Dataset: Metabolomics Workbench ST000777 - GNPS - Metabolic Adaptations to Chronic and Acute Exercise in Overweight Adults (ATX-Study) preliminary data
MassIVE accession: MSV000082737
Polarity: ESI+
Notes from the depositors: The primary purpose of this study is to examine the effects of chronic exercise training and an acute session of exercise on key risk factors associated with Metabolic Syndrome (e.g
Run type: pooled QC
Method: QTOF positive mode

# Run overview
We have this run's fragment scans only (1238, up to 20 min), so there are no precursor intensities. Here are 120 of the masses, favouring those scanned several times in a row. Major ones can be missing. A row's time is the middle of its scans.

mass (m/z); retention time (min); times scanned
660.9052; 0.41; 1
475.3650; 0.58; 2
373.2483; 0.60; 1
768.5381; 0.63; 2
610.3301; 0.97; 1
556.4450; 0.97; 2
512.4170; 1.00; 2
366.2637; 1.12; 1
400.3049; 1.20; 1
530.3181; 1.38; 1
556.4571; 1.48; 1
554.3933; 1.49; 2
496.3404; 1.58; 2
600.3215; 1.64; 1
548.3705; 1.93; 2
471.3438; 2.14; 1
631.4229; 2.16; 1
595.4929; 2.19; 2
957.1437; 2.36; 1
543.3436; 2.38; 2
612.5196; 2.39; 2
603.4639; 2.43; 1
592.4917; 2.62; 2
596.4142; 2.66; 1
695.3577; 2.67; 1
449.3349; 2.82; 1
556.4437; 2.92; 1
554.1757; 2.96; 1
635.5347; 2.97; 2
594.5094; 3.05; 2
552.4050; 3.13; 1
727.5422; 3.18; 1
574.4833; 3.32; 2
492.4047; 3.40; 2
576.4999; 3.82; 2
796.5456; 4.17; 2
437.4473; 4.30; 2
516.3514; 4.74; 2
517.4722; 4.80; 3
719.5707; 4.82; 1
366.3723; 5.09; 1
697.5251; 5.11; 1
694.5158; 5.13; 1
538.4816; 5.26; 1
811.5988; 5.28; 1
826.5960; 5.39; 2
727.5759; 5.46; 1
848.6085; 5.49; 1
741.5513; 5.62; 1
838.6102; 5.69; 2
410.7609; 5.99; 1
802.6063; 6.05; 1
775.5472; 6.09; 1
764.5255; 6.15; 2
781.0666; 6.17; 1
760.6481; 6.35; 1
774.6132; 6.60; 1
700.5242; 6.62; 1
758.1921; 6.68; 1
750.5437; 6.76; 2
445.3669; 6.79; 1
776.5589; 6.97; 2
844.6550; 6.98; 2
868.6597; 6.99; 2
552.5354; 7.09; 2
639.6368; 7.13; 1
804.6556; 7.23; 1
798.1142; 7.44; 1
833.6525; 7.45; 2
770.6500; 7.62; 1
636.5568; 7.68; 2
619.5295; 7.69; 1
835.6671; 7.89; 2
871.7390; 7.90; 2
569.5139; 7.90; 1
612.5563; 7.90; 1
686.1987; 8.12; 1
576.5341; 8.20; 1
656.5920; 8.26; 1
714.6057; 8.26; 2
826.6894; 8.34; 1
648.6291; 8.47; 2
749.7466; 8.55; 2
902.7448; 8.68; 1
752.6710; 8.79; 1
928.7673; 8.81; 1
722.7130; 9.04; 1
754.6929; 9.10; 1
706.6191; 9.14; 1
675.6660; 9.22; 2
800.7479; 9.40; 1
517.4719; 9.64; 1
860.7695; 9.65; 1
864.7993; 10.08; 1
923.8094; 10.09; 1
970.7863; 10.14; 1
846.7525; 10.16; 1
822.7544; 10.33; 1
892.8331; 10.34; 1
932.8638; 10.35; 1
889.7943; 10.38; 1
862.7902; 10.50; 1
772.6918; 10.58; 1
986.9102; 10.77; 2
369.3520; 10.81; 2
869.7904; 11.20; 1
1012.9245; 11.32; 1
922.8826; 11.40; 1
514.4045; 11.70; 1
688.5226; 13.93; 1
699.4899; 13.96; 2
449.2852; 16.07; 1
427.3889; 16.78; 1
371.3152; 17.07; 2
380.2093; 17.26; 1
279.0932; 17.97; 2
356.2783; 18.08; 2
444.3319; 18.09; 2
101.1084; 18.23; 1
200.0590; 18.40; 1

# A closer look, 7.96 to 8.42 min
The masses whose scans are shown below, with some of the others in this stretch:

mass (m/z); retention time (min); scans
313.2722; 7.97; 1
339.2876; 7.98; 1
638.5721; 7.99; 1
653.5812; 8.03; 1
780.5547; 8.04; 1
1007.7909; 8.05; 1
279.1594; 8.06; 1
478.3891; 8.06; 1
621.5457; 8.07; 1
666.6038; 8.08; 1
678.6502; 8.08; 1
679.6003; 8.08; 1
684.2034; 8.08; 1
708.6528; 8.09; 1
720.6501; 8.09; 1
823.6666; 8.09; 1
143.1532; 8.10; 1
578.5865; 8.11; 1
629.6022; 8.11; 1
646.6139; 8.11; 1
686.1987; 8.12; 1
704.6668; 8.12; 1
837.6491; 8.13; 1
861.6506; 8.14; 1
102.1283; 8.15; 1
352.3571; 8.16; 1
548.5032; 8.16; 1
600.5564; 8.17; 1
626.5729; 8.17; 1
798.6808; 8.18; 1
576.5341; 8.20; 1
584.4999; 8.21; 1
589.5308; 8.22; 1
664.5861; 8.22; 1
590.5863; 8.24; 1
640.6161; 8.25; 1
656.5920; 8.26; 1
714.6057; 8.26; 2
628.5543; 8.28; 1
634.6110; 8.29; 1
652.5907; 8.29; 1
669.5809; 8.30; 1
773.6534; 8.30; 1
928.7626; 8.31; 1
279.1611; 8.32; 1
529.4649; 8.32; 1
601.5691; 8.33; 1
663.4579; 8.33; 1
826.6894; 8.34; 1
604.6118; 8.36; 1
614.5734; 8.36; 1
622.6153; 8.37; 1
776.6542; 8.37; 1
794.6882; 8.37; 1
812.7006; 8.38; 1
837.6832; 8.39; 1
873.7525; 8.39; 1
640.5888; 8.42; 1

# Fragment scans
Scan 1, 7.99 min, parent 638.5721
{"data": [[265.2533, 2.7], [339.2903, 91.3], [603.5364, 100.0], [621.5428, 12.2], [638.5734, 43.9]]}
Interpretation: Lipid: DG 18:1_18:1 (C39H72O5, [M+NH4]+).
Annotated peaks:
- 339.2903: C21H39O3+
- 603.5364: C39H71O4+ (H2O + NH3 lost)
- 638.5734: C39H76NO5+ (precursor)

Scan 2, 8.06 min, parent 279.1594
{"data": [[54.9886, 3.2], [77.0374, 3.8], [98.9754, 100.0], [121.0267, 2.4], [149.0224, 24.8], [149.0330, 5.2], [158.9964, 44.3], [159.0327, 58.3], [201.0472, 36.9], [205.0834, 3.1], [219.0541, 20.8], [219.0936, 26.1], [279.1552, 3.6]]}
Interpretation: Probably not a sample metabolite as such: calcium adduct ion, CaC10H27N2O4+. (p = 0.73)

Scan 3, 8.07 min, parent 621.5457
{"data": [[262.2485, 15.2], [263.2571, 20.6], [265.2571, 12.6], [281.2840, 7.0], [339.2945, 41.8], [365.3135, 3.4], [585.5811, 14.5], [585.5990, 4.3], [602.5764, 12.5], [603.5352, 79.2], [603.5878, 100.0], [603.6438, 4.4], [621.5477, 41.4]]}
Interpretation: Comes out with scan 1, and together they fit one molecule, C39H72O5, as [M+NH4]+ there and [M+H]+ here. The ion is then C39H73O5+.

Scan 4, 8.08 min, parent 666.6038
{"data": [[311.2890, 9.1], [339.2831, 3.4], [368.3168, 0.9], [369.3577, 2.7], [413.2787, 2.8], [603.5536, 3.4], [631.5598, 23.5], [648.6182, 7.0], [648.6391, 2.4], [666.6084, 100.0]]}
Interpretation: Ion formula probably C41H80NO5+.

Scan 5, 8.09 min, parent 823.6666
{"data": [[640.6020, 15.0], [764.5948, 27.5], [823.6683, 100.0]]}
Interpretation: [M+Na]+ of SM 41:1;O2, C46H93N2O6P. (p = 0.95).
Annotated peaks:
- 764.5948: C43H84NNaO6P+ (C3H9N lost)
- 823.6683: C46H93N2NaO6P+ (precursor)

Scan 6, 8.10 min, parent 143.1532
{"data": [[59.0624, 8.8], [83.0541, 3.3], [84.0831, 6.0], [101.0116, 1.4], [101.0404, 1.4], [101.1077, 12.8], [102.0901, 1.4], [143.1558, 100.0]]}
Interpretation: Likely formula C8H18N2 ([M+H]+, ion C8H19N2+).

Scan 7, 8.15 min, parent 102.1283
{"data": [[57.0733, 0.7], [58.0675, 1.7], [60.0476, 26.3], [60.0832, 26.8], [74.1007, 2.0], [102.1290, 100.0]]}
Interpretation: Ion formula probably C6H16N+.

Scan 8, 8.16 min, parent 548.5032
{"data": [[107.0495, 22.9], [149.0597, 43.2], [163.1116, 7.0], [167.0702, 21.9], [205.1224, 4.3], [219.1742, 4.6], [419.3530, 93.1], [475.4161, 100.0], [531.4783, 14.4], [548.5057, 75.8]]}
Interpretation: Likely Irganox 1076, CCCCCCCCCCCCCCCCCCOC(=O)CCc1cc(C(C)(C)C)c(O)c(C(C)(C)C)c1 or a close isomer (C35H62O3, [M+NH4]+). (p = 0.87). Class: Fatty Acyls.
Chance of each structure for C35H62O3 [M+NH4]+:
- 42% Irganox 1076, CCCCCCCCCCCCCCCCCCOC(=O)CCc1cc(C(C)(C)C)c(O)c(C(C)(C)C)c1
- 3% octadecyl 3-(2,3-ditert-butyl-4-hydroxyphenyl)propanoate, CCCCCCCCCCCCCCCCCCOC(=O)CCc1ccc(O)c(C(C)(C)C)c1C(C)(C)C
- 55% not listed
Annotated peaks:
- 107.0495: C7H7O+
- 149.0597: C9H9O2+
- 163.1116: C11H15O+
- 167.0702: C9H11O3+
- 205.1224: C13H17O2+
- 219.1742: C15H23O+
- 419.3530: C27H47O3+ (C8H19N lost)
- 475.4161: C31H55O3+ (C4H11N lost)
- 531.4783: C35H63O3+ (NH3 lost)
- 548.5057: C35H66NO3+ (precursor)

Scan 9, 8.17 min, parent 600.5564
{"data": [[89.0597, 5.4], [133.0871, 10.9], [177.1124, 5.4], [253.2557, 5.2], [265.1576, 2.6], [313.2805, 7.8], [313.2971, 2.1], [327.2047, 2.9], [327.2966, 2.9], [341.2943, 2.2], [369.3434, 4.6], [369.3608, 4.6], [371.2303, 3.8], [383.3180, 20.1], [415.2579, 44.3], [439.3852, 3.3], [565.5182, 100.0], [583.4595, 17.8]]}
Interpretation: Ion formula probably C36H74NO5+.
Annotated peaks:
- 565.5182: C36H69O4+ (H2O + NH3 lost)

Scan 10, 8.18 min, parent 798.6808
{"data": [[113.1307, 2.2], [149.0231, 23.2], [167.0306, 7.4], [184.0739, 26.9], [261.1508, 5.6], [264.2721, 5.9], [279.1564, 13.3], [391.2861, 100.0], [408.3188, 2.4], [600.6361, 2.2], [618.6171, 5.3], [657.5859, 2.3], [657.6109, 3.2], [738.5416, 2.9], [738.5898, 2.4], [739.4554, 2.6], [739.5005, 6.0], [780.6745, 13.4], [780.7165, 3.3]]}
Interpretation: Likely formula C47H91NO8 ([M+H]+, ion C47H92NO8+). (p = 0.94).
Annotated peaks:
- 149.0231: C8H5O3+
- 261.1508: C16H21O3+
- 391.2861: C24H39O4+
- 618.6171: C41H80NO2+ (C6H12O6 lost)
- 780.6745: C47H90NO7+ (H2O lost)

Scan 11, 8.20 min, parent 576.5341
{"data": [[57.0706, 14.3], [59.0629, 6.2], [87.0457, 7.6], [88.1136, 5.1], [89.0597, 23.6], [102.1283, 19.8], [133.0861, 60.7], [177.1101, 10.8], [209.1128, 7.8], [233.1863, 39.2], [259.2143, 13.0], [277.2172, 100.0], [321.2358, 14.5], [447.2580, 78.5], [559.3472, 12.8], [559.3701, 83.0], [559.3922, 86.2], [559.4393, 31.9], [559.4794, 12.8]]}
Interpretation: Low-mass fragments fit 102.1283 C6H16N+, 89.0597 C4H9O2+, 57.0706 C4H9+. Often a marker: 89.0597 (polyethylene glycol unit); isomers are possible.

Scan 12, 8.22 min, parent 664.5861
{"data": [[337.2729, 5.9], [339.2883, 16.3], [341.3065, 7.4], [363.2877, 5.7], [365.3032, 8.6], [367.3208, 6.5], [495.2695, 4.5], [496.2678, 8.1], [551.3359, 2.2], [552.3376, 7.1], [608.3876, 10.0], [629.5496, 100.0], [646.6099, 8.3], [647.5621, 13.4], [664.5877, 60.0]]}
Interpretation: Likely formula C41H74O5 ([M+NH4]+, ion C41H78NO5+). (p = 0.97).
Annotated peaks:
- 337.2729: C21H37O3+
- 341.3065: C21H41O3+
- 367.3208: C23H43O3+
- 629.5496: C41H73O4+ (H2O + NH3 lost)
- 647.5621: C41H75O5+ (NH3 lost)
- 664.5877: C41H78NO5+ (precursor)

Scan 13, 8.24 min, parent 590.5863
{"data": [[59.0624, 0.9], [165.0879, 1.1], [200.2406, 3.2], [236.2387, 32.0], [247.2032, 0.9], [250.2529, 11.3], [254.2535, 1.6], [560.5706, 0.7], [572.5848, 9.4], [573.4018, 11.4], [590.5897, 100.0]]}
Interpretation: A weak lead: Cer 39:1;O2, C39H77NO3, [M+H-H2O]+. This scan alone may not settle the call. (p = 0.52).
Annotated peaks:
- 236.2387: C16H30N+
- 250.2529: C17H32N+
- 590.5897: C39H76NO2+ (precursor)

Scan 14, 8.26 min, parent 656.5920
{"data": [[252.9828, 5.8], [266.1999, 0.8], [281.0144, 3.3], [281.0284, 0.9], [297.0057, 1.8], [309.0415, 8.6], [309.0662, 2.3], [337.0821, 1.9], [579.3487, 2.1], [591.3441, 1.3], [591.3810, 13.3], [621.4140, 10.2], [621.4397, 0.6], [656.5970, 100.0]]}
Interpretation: The ion is C41H79NNaO3+. Another ion of the same compound would help confirm this.

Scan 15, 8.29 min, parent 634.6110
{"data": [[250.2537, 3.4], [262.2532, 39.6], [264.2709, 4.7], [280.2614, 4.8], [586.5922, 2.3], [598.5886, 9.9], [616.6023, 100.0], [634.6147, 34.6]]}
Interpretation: Likely formula C41H79NO3 ([M+H]+, ion C41H80NO3+). (p = 0.99).
Annotated peaks:
- 262.2532: C18H32N+
- 264.2709: C18H34N+
- 616.6023: C41H78NO2+ (H2O lost)
- 634.6147: C41H80NO3+ (precursor)

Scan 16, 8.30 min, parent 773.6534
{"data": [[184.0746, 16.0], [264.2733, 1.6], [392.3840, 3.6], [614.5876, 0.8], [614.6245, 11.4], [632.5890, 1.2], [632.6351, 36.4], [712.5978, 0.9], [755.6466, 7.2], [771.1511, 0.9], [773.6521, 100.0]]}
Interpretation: The ion is C44H90N2O6P+. (p = 1.00).
Annotated peaks:
- 184.0746: C5H15NO4P+
- 614.6245: C42H80NO+
- 632.6351: C42H82NO2+ (C2H8NO4P lost)
- 755.6466: C44H88N2O5P+ (H2O lost)
- 773.6521: C44H90N2O6P+ (precursor)

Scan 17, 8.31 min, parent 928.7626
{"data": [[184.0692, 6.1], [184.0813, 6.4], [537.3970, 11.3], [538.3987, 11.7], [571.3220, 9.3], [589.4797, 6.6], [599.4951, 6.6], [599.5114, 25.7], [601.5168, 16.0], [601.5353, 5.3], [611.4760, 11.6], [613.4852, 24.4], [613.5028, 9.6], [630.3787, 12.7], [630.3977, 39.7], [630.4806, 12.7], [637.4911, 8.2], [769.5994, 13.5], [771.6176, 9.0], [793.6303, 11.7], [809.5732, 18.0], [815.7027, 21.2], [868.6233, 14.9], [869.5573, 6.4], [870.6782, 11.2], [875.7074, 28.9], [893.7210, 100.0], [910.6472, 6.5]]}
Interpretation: Ion formula probably C57H102NO8+. This scan alone may not settle the call. (p = 0.88).
Annotated peaks:
- 184.0813: C5H14NO6+
- 611.4760: C35H65NO7+•
- 613.4852: C39H65O5+
- 613.5028: C36H69O7+
- 769.5994: C48H81O7+ (C9H21NO lost)
- 771.6176: C48H83O7+ (C9H19NO lost)
- 815.7027: C51H93NO6+•
- 893.7210: C57H97O7+ (H2O + NH3 lost)

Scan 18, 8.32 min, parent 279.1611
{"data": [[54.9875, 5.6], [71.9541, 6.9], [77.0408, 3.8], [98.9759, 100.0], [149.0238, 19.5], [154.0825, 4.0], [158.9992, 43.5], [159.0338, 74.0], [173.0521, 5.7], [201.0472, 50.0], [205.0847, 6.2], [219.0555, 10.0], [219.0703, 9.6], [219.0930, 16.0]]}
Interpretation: Probably not a sample metabolite as such: calcium adduct ion, CaC10H27N2O4+. (p = 0.73)

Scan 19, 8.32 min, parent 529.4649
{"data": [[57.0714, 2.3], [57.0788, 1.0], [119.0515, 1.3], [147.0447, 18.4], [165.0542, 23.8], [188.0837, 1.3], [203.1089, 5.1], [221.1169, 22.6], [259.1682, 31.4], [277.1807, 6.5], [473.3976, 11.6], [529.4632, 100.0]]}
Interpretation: The ion is C35H61O3+. (p = 1.00).
Annotated peaks:
- 147.0447: C9H7O2+
- 165.0542: C9H9O3+
- 203.1089: C13H15O2+
- 221.1169: C13H17O3+
- 277.1807: C17H25O3+
- 529.4632: C35H61O3+ (precursor)

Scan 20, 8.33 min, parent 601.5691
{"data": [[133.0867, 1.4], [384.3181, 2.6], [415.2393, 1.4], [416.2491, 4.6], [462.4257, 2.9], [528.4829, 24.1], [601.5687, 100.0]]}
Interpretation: Ranked ion formulas (unconfirmed): C39H73N2O2+ 0.12.

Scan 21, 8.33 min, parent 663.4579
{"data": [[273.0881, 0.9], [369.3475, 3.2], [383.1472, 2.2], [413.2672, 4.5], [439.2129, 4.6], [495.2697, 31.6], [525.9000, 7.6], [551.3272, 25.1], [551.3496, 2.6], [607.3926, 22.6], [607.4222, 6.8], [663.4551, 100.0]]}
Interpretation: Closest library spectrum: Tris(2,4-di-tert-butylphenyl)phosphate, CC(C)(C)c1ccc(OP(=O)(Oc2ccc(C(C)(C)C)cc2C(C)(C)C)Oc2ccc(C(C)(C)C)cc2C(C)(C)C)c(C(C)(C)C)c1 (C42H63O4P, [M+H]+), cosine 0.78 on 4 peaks; too weak to name it.

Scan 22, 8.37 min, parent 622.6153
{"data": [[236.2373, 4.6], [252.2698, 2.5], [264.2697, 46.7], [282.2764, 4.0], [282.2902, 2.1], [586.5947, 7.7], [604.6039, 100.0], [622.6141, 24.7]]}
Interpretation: Likely formula C40H79NO3 ([M+H]+, ion C40H80NO3+). (p = 1.00). Class: Sphingolipids.
Annotated peaks:
- 236.2373: C16H30N+
- 264.2697: C18H34N+
- 586.5947: C40H76NO+ (2 H2O lost)
- 604.6039: C40H78NO2+ (H2O lost)
- 622.6141: C40H80NO3+ (precursor)

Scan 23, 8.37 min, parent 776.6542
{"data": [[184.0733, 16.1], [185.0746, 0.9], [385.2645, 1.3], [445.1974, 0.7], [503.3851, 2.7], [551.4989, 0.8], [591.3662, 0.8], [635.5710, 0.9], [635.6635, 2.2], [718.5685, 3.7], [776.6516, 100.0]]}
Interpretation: ether phosphatidylcholine; PC O-36:0; C44H90NO7P; [M+H]+.
Annotated peaks:
- 184.0733: C5H15NO4P+
- 776.6516: C44H91NO7P+ (precursor)

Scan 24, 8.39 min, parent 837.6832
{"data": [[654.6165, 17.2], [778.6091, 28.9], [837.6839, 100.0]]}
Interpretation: Probably SM 42:1;O2, C47H95N2O6P, as [M+Na]+. (p = 0.86).
Annotated peaks:
- 778.6091: C44H86NNaO6P+ (C3H9N lost)
- 837.6839: C47H95N2NaO6P+ (precursor)

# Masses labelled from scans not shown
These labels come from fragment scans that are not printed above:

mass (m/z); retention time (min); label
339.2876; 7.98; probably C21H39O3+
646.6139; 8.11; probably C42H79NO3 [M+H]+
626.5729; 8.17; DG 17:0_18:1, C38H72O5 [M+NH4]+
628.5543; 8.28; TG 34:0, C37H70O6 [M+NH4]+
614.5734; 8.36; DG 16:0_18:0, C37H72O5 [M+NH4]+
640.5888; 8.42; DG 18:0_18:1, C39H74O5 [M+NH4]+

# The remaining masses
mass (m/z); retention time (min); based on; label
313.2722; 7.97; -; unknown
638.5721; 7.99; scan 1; DG 18:1_18:1, C39H72O5 [M+NH4]+
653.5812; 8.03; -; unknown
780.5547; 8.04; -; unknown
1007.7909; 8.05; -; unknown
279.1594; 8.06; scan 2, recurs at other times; probably a calcium adduct ion (perhaps background, or a peak's tail)
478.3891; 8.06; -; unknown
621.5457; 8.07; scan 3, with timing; probably [M+H]+ of the molecule that gives 638.5721 (DG 18:1_18:1)
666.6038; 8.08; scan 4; tentatively C41H80NO5+
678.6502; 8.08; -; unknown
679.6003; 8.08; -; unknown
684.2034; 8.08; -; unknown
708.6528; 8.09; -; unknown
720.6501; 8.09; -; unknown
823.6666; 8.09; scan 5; SM 41:1;O2, C46H93N2O6P [M+Na]+
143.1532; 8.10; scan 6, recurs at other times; probably C8H18N2 [M+H]+ (perhaps background, or a peak's tail)
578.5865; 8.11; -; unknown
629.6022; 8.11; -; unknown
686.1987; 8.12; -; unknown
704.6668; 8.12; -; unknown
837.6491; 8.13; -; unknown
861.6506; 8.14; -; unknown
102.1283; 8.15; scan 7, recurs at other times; tentatively C6H16N+ (perhaps background, or a peak's tail)
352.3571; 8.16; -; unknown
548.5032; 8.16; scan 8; likely Irganox 1076 or an isomer, C35H62O3 [M+NH4]+, usually a lab contaminant
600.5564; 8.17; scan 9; tentatively C36H74NO5+
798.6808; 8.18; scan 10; probably C47H91NO8 [M+H]+
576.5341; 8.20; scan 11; unknown
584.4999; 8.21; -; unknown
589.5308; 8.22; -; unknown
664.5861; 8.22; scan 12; probably C41H74O5 [M+NH4]+
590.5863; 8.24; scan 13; tentatively Cer 39:1;O2, C39H77NO3 [M+H-H2O]+
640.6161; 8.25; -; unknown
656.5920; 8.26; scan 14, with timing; probably [M+Na]+ of the molecule that gives 634.6110 (C41H79NO3)
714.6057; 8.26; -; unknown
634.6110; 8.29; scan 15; probably C41H79NO3 [M+H]+
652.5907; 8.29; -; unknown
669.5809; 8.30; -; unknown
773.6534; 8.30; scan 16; C44H90N2O6P+
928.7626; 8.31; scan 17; tentatively C57H102NO8+
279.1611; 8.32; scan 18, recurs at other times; probably a calcium adduct ion (perhaps background, or a peak's tail)
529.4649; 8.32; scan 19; C35H61O3+
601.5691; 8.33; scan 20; unknown
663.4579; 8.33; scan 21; unknown
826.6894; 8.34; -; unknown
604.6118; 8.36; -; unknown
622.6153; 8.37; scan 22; probably C40H79NO3 [M+H]+
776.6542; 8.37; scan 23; PC O-36:0, C44H90NO7P [M+H]+
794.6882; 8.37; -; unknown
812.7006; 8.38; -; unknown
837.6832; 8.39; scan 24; likely SM 42:1;O2, C47H95N2O6P [M+Na]+
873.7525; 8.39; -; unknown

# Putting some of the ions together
- At 7.99 min, 2 masses probably come from one molecule, DG 18:1_18:1 (C39H72O5): 638.5721 [M+NH4]+ and 621.5457 [M+H]+.
- At 8.29 min, 2 masses probably come from one molecule, C41H79NO3: 634.6110 [M+H]+ and 656.5920 [M+Na]+.